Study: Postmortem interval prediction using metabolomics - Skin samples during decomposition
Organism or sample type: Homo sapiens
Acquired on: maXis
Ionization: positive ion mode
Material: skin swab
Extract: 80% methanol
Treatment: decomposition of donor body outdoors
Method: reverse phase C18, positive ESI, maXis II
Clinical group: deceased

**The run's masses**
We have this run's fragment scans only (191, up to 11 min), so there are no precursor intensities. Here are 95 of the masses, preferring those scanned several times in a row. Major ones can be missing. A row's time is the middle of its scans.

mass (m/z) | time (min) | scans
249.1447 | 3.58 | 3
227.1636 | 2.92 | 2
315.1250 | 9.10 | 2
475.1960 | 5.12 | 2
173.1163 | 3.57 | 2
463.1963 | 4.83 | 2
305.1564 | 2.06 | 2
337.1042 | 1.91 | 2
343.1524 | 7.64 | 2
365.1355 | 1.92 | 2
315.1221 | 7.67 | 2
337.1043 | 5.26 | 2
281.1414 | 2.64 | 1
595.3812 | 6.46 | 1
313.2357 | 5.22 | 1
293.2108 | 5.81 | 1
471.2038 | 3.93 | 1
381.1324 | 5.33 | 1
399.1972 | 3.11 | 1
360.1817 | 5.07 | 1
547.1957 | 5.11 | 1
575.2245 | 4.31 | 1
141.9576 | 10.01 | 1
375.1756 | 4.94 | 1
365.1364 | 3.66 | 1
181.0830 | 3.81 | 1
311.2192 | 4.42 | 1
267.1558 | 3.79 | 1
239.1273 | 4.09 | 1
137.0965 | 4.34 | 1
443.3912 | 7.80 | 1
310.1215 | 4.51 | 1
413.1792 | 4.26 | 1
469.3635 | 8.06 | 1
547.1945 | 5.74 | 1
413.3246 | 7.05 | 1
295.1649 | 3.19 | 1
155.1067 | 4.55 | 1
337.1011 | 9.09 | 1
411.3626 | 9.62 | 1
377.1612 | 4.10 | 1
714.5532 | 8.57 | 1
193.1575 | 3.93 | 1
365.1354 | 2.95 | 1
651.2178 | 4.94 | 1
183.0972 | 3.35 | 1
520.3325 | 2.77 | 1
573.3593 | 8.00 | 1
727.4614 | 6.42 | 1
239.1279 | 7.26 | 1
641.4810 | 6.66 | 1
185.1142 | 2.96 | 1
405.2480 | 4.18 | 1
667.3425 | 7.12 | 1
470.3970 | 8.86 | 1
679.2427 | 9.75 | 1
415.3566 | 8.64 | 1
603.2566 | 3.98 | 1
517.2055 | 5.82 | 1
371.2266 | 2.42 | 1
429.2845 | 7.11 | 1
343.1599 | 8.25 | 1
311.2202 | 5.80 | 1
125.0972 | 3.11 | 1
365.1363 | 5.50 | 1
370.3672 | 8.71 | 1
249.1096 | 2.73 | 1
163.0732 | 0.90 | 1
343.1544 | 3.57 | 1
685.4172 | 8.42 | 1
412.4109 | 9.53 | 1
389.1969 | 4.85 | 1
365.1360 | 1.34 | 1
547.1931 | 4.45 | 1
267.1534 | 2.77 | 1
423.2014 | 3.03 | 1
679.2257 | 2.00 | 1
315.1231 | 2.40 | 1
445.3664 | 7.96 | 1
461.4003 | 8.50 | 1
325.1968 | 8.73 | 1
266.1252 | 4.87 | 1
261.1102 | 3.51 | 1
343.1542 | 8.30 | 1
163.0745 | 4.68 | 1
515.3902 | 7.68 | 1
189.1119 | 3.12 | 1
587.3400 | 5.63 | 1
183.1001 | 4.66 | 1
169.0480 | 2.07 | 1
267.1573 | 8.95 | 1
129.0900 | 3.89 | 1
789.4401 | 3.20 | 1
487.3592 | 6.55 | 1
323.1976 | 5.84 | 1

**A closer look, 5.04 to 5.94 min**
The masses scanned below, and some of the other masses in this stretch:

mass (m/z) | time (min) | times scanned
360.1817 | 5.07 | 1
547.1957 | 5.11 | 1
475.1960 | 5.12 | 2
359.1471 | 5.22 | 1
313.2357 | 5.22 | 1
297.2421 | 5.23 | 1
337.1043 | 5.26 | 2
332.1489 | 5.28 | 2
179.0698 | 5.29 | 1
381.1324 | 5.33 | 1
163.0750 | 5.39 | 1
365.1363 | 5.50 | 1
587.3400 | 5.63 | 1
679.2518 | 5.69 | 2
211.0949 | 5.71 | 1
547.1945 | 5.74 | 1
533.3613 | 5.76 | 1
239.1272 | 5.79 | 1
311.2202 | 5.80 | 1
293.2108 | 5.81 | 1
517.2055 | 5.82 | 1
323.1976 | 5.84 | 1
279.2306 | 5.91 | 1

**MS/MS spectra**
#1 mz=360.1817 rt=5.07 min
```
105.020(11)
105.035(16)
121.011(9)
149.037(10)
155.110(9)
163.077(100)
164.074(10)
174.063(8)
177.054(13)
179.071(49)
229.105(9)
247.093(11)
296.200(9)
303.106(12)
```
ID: Tentative composition C20H26NO5+. A better scan would help confirm this. Some main peaks are unassigned, so the spectrum may be mixed.

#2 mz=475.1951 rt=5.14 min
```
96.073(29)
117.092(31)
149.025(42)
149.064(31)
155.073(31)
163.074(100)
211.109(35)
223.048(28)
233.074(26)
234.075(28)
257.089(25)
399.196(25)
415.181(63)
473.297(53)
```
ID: Tentative composition C25H31O9+. This ion alone may not settle the call. Some main peaks are unassigned, so the spectrum may be mixed.

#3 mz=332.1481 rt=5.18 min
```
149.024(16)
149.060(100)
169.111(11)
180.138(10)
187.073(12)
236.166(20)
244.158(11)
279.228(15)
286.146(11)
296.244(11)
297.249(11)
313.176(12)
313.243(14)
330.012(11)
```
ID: Tentative composition C18H22NO5+. Confidence 0.81.
Ranked candidates for C18H18O5 [M+NH4]+: Diethylene glycol dibenzoate, O=C(OCCOCCOC(=O)c1ccccc1)c1ccccc1, p=14%; not listed, p=86%
Annotated peaks: m/z 149.024 C8H5O3+ loss of C10H17NO2; m/z 149.060 C9H9O2+ loss of C9H13NO3; m/z 180.138 C11H18NO+ loss of C7H4O4; m/z 286.146 C17H20NO3+ loss of CH2O2

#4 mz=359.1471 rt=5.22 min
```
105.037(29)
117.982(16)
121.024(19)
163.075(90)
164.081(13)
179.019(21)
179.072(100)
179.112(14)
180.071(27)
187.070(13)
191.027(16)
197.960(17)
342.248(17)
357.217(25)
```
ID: The ion is C20H23O6+. A better scan would help confirm this. Some main peaks are unassigned, so the spectrum may be mixed.

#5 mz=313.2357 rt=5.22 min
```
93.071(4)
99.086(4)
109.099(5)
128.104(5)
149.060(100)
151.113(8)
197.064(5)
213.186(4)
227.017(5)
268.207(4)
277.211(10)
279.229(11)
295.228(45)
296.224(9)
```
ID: Tentative composition C18H33O4+. Confidence 0.61.
Annotated peaks: m/z 149.060 C9H9O2+; m/z 151.113 C10H15O+ loss of C8H18O3; m/z 213.186 C13H25O2+ loss of C5H8O2; m/z 295.228 C18H31O3+ loss of H2O

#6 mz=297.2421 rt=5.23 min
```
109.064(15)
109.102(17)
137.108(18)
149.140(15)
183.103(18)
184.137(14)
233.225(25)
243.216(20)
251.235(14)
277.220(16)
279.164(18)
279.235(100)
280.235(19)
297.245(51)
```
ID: Tentative composition C18H33O3+. Some main peaks are unassigned, so the spectrum may be mixed.

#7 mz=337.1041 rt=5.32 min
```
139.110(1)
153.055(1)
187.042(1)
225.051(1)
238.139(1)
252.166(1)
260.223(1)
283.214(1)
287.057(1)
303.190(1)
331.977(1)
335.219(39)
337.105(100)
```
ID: Tentative composition C18H18NaO5+. This ion alone may not settle the call.

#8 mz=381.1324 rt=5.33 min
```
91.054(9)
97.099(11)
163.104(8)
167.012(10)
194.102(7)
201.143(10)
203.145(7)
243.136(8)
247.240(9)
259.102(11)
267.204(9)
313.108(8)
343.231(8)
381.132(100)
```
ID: Tentative composition C20H22NaO6+. This ion alone may not settle the call.

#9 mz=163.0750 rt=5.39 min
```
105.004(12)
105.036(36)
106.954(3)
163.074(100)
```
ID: The ion is C10H11O2+. A better scan would help confirm this.

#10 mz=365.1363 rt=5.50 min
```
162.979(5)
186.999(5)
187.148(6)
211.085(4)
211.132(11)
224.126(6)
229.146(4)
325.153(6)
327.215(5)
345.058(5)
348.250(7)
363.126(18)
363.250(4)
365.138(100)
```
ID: The ion is C20H22NaO5+. This ion alone may not settle the call.

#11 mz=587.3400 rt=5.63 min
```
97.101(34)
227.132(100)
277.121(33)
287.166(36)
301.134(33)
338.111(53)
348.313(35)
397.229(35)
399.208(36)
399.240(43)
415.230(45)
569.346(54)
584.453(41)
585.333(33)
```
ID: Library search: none. Formula: undetermined. By mass alone: 97.101 C7H13+.

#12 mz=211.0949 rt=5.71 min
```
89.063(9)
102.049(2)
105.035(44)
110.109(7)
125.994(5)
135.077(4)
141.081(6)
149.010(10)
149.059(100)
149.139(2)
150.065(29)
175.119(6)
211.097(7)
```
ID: [M+H]+ of C11H14O4, probably 2-(2-Hydroxyethoxy)ethyl benzoate, O=C(OCCOCCO)c1ccccc1. Confidence 0.73. Class: Benzene and substituted derivatives.
Ranked candidates for C11H14O4 [M+H]+: 2-(2-Hydroxyethoxy)ethyl benzoate, O=C(OCCOCCO)c1ccccc1, p=73%; not listed, p=27%
Annotated peaks: m/z 105.035 C7H5O+ benzoyl; m/z 149.059 C9H9O2+ (*CCOC(=O)c1ccccc1); m/z 211.097 C11H15O4+ precursor

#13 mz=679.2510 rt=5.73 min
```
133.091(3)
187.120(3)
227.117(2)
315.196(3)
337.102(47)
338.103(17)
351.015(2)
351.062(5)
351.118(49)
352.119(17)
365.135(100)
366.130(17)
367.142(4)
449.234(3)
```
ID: C38H40NaO10+; most likely C19H20O5 as [2M+Na]+. No structure assigned. This ion alone may not settle the call. Confidence 0.82.

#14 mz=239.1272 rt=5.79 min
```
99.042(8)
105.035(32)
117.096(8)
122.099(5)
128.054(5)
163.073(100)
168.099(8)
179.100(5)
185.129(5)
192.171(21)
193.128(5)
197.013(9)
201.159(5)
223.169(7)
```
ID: The ion is C13H19O4+. A better scan would help confirm this.

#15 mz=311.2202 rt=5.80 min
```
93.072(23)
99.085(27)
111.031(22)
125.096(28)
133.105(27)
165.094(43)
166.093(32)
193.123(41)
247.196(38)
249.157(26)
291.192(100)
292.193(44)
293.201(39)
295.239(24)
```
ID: The ion is C18H31O4+. A better scan would help confirm this. Some main peaks are unassigned, so the spectrum may be mixed.

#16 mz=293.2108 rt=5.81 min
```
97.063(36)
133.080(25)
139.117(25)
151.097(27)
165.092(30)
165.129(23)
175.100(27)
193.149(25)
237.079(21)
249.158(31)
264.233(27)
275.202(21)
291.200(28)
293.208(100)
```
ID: Tentative composition C18H29O3+. A better scan would help confirm this. Some main peaks are unassigned, so the spectrum may be mixed.

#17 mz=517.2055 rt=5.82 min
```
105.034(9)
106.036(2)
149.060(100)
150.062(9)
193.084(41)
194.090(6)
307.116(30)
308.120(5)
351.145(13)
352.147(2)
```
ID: Tentative composition C27H33O10+. Confidence 0.88. Class: Benzene and substituted derivatives. A better scan would help confirm this.
Ranked candidates for C27H32O10 [M+H]+: O=C(CCCC(=O)OCCOCCOC(=O)c1ccccc1)OCCOCCOC(=O)c1ccccc1 (in silico), p=12%; CC(C)(C(=O)OCCOCCOC(=O)c1ccccc1)C(=O)OCCOCCOC(=O)c1ccccc1 (in silico), p=3%; not listed, p=85%
Annotated peaks: m/z 105.034 C7H5O+; m/z 149.060 C9H9O2+; m/z 193.084 C11H13O3+; m/z 307.116 C16H19O6+; m/z 351.145 C18H23O7+ loss of C9H10O3

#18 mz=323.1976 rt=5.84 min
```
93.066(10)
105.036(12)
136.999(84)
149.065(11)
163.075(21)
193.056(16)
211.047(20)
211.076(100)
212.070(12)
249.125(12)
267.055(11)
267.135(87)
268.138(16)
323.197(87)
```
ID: Tentative composition C15H32O5P+. A better scan would help confirm this.

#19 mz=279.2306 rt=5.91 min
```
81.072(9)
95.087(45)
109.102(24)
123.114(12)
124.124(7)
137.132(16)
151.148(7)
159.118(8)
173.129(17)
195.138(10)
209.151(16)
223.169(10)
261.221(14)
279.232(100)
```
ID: The ion is C18H31O2+. Confidence 1.00. Class: Fatty Acyls.
Annotated peaks: m/z 95.087 C7H11+ loss of C11H20O2; m/z 109.102 C8H13+ loss of C10H18O2; m/z 137.132 C10H17+ loss of C8H14O2; m/z 151.148 C11H19+ loss of C7H12O2; m/z 195.138 C12H19O2+ loss of C6H12; m/z 223.169 C14H23O2+ loss of C4H8; m/z 261.221 C18H29O+ loss of H2O; m/z 279.232 C18H31O2+ precursor

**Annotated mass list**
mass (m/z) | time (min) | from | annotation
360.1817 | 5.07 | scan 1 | tentatively C20H26NO5+ (the spectrum may be mixed)
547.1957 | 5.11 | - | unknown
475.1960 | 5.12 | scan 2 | tentatively C25H31O9+ (the spectrum may be mixed)
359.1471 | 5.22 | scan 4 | probably C20H23O6+ (the spectrum may be mixed)
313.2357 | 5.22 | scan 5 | tentatively C18H33O4+
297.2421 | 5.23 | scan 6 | tentatively C18H33O3+ (the spectrum may be mixed)
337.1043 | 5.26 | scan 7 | tentatively C18H18NaO5+
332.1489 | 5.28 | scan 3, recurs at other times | tentatively C18H22NO5+ (perhaps background, or a peak's tail)
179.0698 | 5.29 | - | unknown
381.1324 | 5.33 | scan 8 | tentatively C20H22NaO6+
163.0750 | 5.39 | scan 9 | probably C10H11O2+
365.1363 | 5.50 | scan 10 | probably C20H22NaO5+
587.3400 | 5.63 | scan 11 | unknown
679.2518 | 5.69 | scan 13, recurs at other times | probably C19H20O5 [2M+Na]+ (perhaps background, or a peak's tail)
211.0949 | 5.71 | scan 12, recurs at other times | likely 2-(2-Hydroxyethoxy)ethyl benzoate, C11H14O4 [M+H]+, usually a lab contaminant (perhaps background, or a peak's tail)
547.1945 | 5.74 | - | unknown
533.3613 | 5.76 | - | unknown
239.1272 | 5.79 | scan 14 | probably C13H19O4+
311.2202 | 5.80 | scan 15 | probably C18H31O4+ (the spectrum may be mixed)
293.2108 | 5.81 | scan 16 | tentatively C18H29O3+ (the spectrum may be mixed)
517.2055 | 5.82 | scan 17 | tentatively C27H33O10+
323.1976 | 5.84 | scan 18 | tentatively C15H32O5P+
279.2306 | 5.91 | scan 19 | C18H31O2+